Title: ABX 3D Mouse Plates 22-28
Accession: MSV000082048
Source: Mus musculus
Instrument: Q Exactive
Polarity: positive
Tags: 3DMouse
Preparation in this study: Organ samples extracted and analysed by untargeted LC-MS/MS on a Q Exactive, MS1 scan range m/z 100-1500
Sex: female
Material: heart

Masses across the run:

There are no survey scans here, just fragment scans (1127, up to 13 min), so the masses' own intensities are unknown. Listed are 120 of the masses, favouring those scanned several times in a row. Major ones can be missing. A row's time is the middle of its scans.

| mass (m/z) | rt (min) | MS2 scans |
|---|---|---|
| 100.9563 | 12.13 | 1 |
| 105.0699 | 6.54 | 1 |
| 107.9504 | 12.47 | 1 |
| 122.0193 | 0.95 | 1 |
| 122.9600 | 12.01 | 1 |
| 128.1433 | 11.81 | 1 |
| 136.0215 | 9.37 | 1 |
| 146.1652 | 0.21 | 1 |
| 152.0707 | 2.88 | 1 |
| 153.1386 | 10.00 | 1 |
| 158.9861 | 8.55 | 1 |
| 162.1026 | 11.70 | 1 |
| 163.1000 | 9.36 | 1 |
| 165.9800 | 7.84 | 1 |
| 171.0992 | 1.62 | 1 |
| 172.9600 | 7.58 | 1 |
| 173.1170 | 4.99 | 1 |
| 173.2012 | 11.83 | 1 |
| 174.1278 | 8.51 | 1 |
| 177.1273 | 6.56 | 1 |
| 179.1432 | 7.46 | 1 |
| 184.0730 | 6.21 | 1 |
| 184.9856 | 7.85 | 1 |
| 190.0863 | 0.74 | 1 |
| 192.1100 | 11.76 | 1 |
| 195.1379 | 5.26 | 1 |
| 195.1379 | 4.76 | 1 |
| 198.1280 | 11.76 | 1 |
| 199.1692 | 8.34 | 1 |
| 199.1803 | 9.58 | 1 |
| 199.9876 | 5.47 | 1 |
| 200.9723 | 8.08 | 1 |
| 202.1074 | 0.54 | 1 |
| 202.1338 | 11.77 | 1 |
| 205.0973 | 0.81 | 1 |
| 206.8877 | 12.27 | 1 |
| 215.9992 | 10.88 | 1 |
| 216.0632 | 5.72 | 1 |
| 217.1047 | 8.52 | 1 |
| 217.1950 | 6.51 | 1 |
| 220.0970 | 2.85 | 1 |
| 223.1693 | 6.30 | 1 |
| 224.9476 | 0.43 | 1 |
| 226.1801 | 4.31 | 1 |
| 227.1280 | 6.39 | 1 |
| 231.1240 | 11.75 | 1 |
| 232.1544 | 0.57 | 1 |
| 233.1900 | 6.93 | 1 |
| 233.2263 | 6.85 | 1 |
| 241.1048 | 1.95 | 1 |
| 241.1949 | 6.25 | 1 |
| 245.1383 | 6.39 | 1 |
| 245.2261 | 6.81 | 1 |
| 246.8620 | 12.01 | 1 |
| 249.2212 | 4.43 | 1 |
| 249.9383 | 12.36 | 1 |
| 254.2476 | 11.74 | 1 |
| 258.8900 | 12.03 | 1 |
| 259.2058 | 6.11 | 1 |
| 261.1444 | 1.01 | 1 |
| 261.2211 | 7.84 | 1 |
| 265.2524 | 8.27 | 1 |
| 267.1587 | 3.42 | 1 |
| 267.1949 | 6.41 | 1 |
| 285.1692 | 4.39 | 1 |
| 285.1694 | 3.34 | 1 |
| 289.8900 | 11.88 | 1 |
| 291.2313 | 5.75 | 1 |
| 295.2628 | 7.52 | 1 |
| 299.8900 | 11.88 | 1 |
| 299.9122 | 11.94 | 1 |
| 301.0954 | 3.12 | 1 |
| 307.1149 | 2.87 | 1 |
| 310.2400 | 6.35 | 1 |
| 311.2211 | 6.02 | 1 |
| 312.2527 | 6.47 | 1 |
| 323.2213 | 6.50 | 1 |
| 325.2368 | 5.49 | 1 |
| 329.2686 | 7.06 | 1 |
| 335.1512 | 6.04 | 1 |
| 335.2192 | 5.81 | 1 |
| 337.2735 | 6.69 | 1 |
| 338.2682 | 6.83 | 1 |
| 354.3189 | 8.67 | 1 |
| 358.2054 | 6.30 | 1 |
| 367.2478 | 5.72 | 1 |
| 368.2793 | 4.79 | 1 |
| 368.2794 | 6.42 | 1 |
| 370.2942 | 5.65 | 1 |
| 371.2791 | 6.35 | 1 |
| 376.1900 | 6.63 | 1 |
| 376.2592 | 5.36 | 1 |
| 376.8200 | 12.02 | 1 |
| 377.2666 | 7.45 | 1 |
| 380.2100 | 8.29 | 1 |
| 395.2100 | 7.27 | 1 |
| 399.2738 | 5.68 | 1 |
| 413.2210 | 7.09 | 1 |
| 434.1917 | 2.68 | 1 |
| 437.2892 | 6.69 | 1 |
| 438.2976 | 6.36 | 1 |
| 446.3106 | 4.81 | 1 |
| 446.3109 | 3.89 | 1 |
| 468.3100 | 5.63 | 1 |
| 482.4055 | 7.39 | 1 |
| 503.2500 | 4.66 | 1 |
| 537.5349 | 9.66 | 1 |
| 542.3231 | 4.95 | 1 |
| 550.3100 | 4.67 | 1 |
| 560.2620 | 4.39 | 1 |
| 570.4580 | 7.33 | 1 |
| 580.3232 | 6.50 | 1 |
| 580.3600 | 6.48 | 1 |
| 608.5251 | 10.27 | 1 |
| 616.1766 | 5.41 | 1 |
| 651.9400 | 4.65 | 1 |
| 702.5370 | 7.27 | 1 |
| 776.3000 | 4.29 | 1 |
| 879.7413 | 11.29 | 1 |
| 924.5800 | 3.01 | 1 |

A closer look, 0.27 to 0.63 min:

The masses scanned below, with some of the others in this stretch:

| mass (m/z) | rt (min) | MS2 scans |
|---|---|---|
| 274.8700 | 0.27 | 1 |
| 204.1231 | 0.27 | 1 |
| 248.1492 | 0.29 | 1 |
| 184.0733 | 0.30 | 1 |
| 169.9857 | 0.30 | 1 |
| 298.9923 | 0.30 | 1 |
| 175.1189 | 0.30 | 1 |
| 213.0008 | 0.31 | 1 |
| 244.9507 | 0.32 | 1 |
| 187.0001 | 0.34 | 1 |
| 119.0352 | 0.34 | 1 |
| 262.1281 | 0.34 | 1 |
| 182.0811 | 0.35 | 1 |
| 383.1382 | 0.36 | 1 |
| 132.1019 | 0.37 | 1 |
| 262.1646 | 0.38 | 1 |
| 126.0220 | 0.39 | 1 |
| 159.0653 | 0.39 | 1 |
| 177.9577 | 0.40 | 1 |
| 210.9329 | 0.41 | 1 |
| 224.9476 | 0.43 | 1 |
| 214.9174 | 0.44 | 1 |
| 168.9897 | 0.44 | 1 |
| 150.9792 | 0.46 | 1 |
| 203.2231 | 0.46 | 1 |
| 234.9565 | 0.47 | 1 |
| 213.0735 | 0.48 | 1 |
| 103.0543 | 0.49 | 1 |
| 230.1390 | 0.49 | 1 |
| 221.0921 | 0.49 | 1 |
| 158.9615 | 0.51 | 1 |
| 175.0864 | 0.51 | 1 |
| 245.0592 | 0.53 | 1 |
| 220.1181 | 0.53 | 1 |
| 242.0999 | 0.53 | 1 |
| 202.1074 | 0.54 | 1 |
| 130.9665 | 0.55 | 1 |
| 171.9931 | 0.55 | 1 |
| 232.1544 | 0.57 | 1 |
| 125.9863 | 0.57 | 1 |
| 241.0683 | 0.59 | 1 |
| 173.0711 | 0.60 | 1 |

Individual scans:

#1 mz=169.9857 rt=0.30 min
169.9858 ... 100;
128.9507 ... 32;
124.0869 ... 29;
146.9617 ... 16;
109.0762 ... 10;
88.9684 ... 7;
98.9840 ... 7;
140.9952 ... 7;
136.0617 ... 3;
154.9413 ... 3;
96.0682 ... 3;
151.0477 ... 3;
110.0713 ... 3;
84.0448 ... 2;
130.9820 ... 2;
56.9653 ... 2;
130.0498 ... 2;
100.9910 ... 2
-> Reads as inorganic or metal-containing ion. Estimated probability 0.80.

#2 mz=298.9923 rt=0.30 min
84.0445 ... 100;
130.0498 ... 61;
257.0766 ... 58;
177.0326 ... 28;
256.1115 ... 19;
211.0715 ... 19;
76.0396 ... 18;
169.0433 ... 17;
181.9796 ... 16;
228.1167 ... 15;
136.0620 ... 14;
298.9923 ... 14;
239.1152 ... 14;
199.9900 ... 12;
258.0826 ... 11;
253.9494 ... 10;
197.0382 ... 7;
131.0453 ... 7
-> By mass alone: 84.0445 C4H6NO+, 76.0396 C2H6NO2+. Possible markers: 84.0445 (glutamate or glutamine fragment).

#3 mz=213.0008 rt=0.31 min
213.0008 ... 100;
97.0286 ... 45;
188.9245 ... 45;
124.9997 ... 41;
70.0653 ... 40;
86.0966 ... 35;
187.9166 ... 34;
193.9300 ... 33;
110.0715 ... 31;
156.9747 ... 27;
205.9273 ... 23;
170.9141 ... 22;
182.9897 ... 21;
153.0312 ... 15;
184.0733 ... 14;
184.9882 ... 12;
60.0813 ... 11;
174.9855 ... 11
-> Precursor loses CH2O to 182.9897.

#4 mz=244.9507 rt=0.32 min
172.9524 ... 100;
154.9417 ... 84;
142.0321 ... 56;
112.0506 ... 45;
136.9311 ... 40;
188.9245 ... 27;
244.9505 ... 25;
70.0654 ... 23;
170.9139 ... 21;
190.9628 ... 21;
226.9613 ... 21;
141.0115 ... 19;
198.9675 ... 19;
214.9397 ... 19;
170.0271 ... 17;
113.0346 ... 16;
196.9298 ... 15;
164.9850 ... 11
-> Reads as inorganic or metal-containing ion. Estimated probability 0.80.

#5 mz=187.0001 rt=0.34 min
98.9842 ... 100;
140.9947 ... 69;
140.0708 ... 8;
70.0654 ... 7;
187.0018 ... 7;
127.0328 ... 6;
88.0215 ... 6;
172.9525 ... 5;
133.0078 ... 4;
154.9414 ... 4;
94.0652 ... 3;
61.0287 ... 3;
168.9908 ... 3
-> Tentatively 3-phosphoglyceric acid, O=C(O)C(O)COP(=O)(O)O (C3H7O7P, [M+H]+). Estimated probability 0.60. Likely class: Organooxygen compounds.
Peak assignments: 187.0018 C3H8O7P+ precursor; 140.9947 C2H6O5P+ (loss of CH2O2); 98.9842 H4O4P+ (loss of C3H4O3)
Ranked candidates for C3H7O7P [M+H]+: 0.60 3-phosphoglyceric acid, O=C(O)C(O)COP(=O)(O)O; 0.11 2-phosphoglyceric acid, O=C(O)C(CO)OP(=O)(O)O; 0.29 not listed

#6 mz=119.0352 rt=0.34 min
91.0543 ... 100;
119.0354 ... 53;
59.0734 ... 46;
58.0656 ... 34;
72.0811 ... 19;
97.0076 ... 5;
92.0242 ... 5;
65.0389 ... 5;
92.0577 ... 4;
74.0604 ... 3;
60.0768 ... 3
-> Ion formula C5H3N4+; adduct and structure open. This ion alone may not settle the call.

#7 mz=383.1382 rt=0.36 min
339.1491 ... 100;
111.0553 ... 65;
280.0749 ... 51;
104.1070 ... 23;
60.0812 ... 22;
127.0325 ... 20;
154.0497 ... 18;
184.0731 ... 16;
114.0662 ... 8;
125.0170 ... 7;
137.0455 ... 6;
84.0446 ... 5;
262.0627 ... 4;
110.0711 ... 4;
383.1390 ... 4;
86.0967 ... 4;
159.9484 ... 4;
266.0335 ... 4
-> C16H23N4O5S+; most likely C16H22N4O5S as [M+H]+. No structure assigned. Estimated probability 0.72. Likely class: Lactams.
Peak assignments: 383.1390 C16H23N4O5S+ precursor; 339.1491 C15H23N4O3S+ (loss of CO2); 280.0749 C12H14N3O3S+; 154.0497 C7H8NO3+; 137.0455 C5H5N4O+; 127.0325 C5H7N2S+; 125.0170 C5H5N2S+; 114.0662 C4H8N3O+; 111.0553 C5H7N2O+; 110.0711 C5H8N3+; 104.1070 C5H14NO+; 86.0967 C5H12N+; 84.0446 C4H6NO+; 60.0812 C3H10N+

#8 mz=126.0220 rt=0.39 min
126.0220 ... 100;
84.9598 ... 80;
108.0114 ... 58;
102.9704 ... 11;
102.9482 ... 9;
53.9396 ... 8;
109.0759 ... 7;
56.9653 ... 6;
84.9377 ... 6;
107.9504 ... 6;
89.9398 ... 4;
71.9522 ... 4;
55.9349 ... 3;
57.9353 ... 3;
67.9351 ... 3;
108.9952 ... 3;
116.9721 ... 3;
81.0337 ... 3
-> [M+H]+ of C2H7NO3S: Taurine, NCCS(=O)(=O)O.

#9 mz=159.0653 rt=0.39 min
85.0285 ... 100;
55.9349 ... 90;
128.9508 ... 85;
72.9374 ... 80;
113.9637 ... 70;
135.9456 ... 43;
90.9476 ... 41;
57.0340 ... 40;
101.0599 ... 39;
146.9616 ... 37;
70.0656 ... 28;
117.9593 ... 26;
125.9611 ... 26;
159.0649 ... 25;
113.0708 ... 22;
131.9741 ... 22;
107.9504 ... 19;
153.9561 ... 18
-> By mass alone: 113.0708 C5H9N2O+, 101.0599 C5H9O2+, 85.0285 C4H5O2+, 57.0340 C3H5O+.

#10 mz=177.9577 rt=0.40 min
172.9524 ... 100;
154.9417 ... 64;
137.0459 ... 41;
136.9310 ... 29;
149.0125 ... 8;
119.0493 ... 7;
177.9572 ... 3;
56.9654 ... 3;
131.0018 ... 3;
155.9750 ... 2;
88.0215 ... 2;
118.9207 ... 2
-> Reads as inorganic or metal-containing ion. Estimated probability 0.80.

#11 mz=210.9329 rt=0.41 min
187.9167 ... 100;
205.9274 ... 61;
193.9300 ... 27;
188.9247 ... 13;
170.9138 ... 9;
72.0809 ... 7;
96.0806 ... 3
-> Reads as inorganic or metal-containing ion. Estimated probability 0.80.

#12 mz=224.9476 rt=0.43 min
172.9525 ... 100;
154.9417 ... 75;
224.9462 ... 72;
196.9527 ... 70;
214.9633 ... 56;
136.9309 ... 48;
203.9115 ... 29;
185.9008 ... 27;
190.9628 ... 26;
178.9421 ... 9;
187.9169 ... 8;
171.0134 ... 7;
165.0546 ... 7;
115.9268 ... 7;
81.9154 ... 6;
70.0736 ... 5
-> Reads as inorganic or metal-containing ion. Estimated probability 0.80.

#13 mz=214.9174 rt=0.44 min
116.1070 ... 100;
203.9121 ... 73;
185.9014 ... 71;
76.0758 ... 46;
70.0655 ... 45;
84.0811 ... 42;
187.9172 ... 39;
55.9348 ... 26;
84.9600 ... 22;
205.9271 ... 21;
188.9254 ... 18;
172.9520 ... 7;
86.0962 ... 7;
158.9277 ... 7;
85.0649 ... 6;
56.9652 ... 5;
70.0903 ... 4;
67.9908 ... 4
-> No confident match or formula.

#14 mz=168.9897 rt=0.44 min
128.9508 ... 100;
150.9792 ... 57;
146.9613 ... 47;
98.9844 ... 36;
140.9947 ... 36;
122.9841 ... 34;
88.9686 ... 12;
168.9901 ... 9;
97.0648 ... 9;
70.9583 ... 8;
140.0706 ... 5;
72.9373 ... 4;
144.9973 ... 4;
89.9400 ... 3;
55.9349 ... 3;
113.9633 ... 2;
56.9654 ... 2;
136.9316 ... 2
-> C3H6O6P+; most likely C3H5O6P as [M+H]+. No structure assigned. Estimated probability 0.78.
Peak assignments: 168.9901 C3H6O6P+ precursor; 150.9792 C3H4O5P+ (loss of H2O); 140.9947 C2H6O5P+ (loss of CO); 122.9841 C2H4O4P+ (loss of CH2O2); 98.9844 H4O4P+ (loss of C3H2O2)
Ranked candidates: 0.04 O=C(CO)C(=O)P(=O)(O)O as [M+H]+ (in silico); 0.04 Phosphoenolpyruvate, C=C(OP(=O)(O)O)C(=O)O as [M+H]+; 0.04 2-phosphoglyceric acid, O=C(O)C(CO)OP(=O)(O)O as [M+H-H2O]+; 0.03 O=CC(C=O)OP(=O)(O)O as [M+H]+ (in silico); 0.85 not listed

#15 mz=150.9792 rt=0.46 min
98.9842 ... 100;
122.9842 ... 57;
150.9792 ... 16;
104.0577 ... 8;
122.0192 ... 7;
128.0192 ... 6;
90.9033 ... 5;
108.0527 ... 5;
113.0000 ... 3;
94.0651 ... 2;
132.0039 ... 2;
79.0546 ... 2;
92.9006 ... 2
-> Elutes with scan 14, and together they fit one molecule, C3H5O6P, as [M+H]+ there and [M+H-H2O]+ here. The ion is then C3H4O5P+.

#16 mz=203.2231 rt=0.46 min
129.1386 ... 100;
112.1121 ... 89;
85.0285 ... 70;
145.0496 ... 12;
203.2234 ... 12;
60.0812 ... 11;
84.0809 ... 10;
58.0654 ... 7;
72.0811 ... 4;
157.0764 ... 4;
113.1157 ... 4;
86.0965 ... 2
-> [M+H]+ of C10H26N4: Spermine, NCCCNCCCCNCCCN. Much of the strong signal is not assigned to this ion.

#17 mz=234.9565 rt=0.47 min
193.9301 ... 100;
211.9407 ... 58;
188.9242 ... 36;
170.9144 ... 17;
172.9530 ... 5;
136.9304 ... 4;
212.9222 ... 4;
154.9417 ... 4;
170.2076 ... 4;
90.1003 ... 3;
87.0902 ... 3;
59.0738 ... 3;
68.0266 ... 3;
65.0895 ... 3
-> Reads as inorganic or metal-containing ion. Estimated probability 0.80.

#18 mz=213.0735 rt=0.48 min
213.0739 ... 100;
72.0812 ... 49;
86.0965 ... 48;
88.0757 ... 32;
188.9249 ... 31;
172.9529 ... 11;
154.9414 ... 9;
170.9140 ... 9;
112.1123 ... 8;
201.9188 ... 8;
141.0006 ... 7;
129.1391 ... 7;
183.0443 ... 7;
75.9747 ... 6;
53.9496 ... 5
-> Unassigned.

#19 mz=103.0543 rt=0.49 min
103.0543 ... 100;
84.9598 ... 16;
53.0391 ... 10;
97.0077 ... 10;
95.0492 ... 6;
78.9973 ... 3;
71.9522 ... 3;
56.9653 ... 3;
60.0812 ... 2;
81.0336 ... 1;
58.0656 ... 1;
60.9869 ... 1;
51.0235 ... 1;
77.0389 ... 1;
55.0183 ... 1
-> Ion formula C8H7+; adduct and structure open. A better scan would help confirm this.

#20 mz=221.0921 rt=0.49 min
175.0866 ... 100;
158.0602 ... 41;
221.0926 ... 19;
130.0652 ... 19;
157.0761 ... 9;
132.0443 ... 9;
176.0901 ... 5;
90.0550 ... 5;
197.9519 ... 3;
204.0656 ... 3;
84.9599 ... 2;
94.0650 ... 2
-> Tentatively Oxindolylalanine, NC(CC1C(=O)Nc2ccccc21)C(=O)O (C11H12N2O3, [M+H]+). Estimated probability 0.64. Likely class: Indoles and derivatives.
Peak assignments: 221.0926 C11H13N2O3+ precursor; 175.0866 C10H11N2O+ (loss of CH2O2); 158.0602 C10H8NO+ (loss of CH5NO2); 157.0761 C10H9N2+ (loss of CH2O2 + H2O); 132.0443 C8H6NO+ (loss of C3H7NO2); 130.0652 C9H8N+ (loss of C2H5NO3); 90.0550 C3H8NO2+
Ranked candidates for C11H12N2O3 [M+H]+: 0.64 Oxindolylalanine, NC(CC1C(=O)Nc2ccccc21)C(=O)O; 0.04 O=C(O)C1CC2c3ccccc3NOC2N1; 0.04 2-(3-amino-2-oxo-3,4-dihydro-1H-quinolin-4-yl)acetic acid, NC1C(=O)Nc2ccccc2C1CC(=O)O; 0.03 O=C(O)C1CC2(O)c3ccccc3NC2N1; 0.25 not listed

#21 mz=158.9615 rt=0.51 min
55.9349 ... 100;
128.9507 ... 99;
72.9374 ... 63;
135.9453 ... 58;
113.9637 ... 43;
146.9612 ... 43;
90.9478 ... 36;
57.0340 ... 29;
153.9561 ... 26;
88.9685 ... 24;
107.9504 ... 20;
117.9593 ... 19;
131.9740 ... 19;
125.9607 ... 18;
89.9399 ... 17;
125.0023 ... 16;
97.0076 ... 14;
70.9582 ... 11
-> Reads as salt cluster ion. Estimated probability 0.80.

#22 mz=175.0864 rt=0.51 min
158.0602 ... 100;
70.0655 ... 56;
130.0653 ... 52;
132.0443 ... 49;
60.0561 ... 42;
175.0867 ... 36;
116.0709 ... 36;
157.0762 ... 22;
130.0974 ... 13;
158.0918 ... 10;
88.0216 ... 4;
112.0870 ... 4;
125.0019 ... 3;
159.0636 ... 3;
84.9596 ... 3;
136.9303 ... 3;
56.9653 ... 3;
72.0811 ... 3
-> Ion formula C10H11N2O+; adduct and structure open. Possibly formed in the source. Estimated probability 0.99.
Peak assignments: 175.0867 C10H11N2O+ precursor; 158.0602 C10H8NO+ (loss of NH3); 157.0762 C10H9N2+ (loss of H2O); 132.0443 C8H6NO+ (loss of C2H5N); 130.0653 C9H8N+ (loss of CH3NO); 70.0655 C4H8N+

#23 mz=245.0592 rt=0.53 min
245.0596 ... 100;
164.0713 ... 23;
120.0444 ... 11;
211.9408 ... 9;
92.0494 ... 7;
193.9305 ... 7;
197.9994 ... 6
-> C9H13N2O4S+; most likely C9H12N2O4S as [M+H]+. No structure assigned. Estimated probability 0.85.
Peak assignments: 245.0596 C9H13N2O4S+ precursor; 164.0713 C9H10NO2+ (loss of H3NO2S); 120.0444 C7H6NO+; 92.0494 C6H6N+
Ranked candidates for C9H12N2O4S [M+H]+: 0.13 O=C(Cc1cccnc1)NCCS(=O)(=O)O (in silico); 0.87 not listed

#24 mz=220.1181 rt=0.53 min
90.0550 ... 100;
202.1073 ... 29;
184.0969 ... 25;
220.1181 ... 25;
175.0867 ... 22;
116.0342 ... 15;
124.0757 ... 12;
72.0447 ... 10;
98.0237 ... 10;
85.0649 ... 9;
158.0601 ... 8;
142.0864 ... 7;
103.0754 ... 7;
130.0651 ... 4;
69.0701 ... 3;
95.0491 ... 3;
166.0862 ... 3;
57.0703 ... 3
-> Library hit: pantothenic acid; C9H17NO5; [M+H]+; CC(C)(CO)C(O)C(=O)NCCC(=O)O. A positional isomer or stereoisomer could give the same spectrum. (Organic oxygen compounds / Organooxygen compounds).
Peak assignments: 220.1181 C9H18NO5+ precursor; 202.1073 C9H16NO4+ (loss of H2O); 184.0969 C9H14NO3+ (loss of 2 H2O); 166.0862 C9H12NO2+ (loss of 3 H2O); 142.0864 C7H12NO2+ (loss of C2H6O3); 124.0757 C7H10NO+; 116.0342 C4H6NO3+; 103.0754 C5H11O2+; 98.0237 C4H4NO2+; 95.0491 C6H7O+; 90.0550 C3H8NO2+; 85.0649 C5H9O+; 72.0447 C3H6NO+; 69.0701 C5H9+; 57.0703 C4H9+

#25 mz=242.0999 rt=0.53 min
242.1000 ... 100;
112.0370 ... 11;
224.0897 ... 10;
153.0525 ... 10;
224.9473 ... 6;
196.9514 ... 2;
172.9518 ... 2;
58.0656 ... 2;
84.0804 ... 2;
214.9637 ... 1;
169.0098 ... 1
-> Elutes with scan 24, and together they fit one molecule, C9H17NO5, as [M+H]+ there and [M+Na]+ here. Likely pantothenic acid, CC(C)(CO)C(O)C(=O)NCCC(=O)O (C9H17NO5, [M+Na]+). Estimated probability 0.82.
Peak assignments: 242.1000 C9H17NNaO5+ precursor; 224.0897 C9H15NNaO4+ (loss of H2O); 153.0525 C6H10NaO3+ (loss of C3H7NO2); 112.0370 C3H7NNaO2+; 84.0804 C5H10N+; 58.0656 C3H8N+
Ranked candidates for C9H17NO5 [M+Na]+: 0.82 pantothenic acid, CC(C)(CO)C(O)C(=O)NCCC(=O)O; 0.18 not listed

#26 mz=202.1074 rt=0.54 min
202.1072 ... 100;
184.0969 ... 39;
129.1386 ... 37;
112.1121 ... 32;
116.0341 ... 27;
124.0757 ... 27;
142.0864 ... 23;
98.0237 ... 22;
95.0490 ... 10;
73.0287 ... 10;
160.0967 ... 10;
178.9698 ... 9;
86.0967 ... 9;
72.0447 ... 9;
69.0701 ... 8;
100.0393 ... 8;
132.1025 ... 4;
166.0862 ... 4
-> Elutes with scan 24, and together they fit one molecule, C9H17NO5, as [M+H]+ there and [M+H-H2O]+ here. Likely pantothenic acid, CC(C)(CO)C(O)C(=O)NCCC(=O)O (C9H17NO5, [M+H-H2O]+). Estimated probability 0.85. Likely class: Organooxygen compounds.
Peak assignments: 202.1072 C9H16NO4+ precursor; 184.0969 C9H14NO3+ (loss of H2O); 166.0862 C9H12NO2+ (loss of 2 H2O); 160.0967 C7H14NO3+ (loss of C2H2O); 142.0864 C7H12NO2+ (loss of C2H4O2); 132.1025 C6H14NO2+ (loss of C3H2O2); 124.0757 C7H10NO+ (loss of C2H6O3); 116.0341 C4H6NO3+ (loss of C5H10O); 112.1121 C7H14N+ (loss of C2H2O4); 100.0393 C4H6NO2+; 98.0237 C4H4NO2+; 95.0490 C6H7O+; 86.0967 C5H12N+; 73.0287 C3H5O2+; 72.0447 C3H6NO+; 69.0701 C5H9+
Ranked candidates for C9H17NO5 [M+H-H2O]+: 0.85 pantothenic acid, CC(C)(CO)C(O)C(=O)NCCC(=O)O; 0.15 not listed

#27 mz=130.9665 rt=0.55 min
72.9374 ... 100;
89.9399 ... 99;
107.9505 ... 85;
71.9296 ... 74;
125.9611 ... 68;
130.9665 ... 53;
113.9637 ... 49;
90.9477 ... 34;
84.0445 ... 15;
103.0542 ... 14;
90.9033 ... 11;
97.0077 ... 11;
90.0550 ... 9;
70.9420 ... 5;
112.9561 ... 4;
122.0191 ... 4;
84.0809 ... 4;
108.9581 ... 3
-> Reads as iron adduct ion (FeC2H5NO2+). Estimated probability 0.97.

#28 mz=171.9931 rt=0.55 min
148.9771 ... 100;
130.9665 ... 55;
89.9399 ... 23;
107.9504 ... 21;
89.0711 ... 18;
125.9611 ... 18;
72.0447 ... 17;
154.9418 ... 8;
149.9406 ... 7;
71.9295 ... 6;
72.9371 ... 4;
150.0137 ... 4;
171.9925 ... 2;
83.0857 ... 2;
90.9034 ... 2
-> Reads as inorganic or metal-containing ion. Estimated probability 0.80.

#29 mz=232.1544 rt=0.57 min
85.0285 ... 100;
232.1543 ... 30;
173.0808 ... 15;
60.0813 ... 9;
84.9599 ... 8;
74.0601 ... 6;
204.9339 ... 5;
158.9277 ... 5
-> [M+H]+ of CAR 4:0, C11H21NO4 (rule-based lipid annotation).
Peak assignments: 232.1543 C11H22NO4+ precursor; 173.0808 C8H13O4+ (loss of C3H9N); 85.0285 C4H5O2+; 74.0601 C3H8NO+; 60.0813 C3H10N+

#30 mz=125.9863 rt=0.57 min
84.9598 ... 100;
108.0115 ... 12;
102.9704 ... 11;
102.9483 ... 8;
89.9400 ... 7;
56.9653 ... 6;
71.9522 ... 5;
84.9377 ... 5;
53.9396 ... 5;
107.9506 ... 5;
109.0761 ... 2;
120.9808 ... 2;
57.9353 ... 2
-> Reads as inorganic or metal-containing ion. Estimated probability 0.80.

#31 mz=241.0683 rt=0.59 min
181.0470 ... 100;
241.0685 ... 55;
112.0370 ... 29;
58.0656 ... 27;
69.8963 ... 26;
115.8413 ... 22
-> C9H14NaO6+; most likely C9H14O6 as [M+Na]+. No structure assigned.

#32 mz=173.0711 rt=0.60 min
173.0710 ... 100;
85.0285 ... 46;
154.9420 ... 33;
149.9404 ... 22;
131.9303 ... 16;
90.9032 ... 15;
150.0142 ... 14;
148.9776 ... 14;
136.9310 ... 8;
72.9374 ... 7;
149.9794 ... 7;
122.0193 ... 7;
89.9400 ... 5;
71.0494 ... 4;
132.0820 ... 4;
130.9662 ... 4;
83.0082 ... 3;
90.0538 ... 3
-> Tentative composition C10H9N2O+. Possibly formed in the source. Much of the strong signal is not assigned to this ion.

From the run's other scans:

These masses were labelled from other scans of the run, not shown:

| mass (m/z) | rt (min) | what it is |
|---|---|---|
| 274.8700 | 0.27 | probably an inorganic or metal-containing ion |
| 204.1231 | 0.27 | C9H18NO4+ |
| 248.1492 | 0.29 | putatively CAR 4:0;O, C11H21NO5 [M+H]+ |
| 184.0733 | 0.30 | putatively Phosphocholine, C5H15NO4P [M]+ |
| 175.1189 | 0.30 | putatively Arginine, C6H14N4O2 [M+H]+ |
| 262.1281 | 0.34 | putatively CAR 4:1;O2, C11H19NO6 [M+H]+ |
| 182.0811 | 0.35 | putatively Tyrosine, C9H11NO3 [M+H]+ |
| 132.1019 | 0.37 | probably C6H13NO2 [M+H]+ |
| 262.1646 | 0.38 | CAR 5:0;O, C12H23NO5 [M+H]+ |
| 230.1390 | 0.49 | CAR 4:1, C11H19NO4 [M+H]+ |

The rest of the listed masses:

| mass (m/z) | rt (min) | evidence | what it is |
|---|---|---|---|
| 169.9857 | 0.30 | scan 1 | probably an inorganic or metal-containing ion |
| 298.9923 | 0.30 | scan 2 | not assigned |
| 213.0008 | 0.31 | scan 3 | not assigned |
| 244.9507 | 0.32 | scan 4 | probably an inorganic or metal-containing ion |
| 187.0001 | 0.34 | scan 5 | tentatively 3-phosphoglyceric acid, C3H7O7P [M+H]+ |
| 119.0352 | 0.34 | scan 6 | probably C5H3N4+ |
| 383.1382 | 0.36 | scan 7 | probably C16H22N4O5S [M+H]+ |
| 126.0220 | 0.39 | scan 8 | likely Taurine, C2H7NO3S [M+H]+ |
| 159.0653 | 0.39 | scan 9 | not assigned |
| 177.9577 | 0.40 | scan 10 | probably an inorganic or metal-containing ion |
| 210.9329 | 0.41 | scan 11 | probably an inorganic or metal-containing ion |
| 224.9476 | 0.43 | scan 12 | probably an inorganic or metal-containing ion |
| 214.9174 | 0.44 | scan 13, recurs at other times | not assigned (perhaps background, or a peak's tail) |
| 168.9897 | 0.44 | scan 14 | probably C3H5O6P [M+H]+ |
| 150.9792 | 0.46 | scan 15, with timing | probably [M+H-H2O]+ of the molecule that gives 168.9897 (C3H5O6P) |
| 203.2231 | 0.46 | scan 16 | likely Spermine, C10H26N4 [M+H]+ (the spectrum may be mixed) |
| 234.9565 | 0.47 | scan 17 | probably an inorganic or metal-containing ion |
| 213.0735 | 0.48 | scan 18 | not assigned |
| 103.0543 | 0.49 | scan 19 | probably C8H7+ |
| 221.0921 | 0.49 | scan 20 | tentatively Oxindolylalanine, C11H12N2O3 [M+H]+ |
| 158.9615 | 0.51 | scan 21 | probably a salt cluster ion |
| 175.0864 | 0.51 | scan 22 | C10H11N2O+ |
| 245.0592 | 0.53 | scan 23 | probably C9H12N2O4S [M+H]+ |
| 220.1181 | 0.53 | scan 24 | putatively pantothenic acid, C9H17NO5 [M+H]+ |
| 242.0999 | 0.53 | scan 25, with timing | probably [M+Na]+ of the molecule that gives 220.1181 (putatively pantothenic acid) |
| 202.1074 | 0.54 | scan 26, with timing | probably [M+H-H2O]+ of the molecule that gives 220.1181 (putatively pantothenic acid) |
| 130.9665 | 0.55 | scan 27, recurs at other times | probably an iron adduct ion (perhaps background, or a peak's tail) |
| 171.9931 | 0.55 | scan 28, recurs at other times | probably an inorganic or metal-containing ion (perhaps background, or a peak's tail) |
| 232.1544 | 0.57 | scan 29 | CAR 4:0, C11H21NO4 [M+H]+ |
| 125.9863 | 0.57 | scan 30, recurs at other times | probably an inorganic or metal-containing ion (perhaps background, or a peak's tail) |
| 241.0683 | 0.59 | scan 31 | probably C9H14O6 [M+Na]+ |
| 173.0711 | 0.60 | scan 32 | tentatively C10H9N2O+ (the spectrum may be mixed) |

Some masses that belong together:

- At 0.44 min, 2 masses probably come from one molecule, C3H5O6P: 168.9897 [M+H]+ and 150.9792 [M+H-H2O]+.
- At 0.53 min, 3 masses probably come from one molecule, putatively pantothenic acid (C9H17NO5): 220.1181 [M+H]+, 242.0999 [M+Na]+ and 202.1074 [M+H-H2O]+.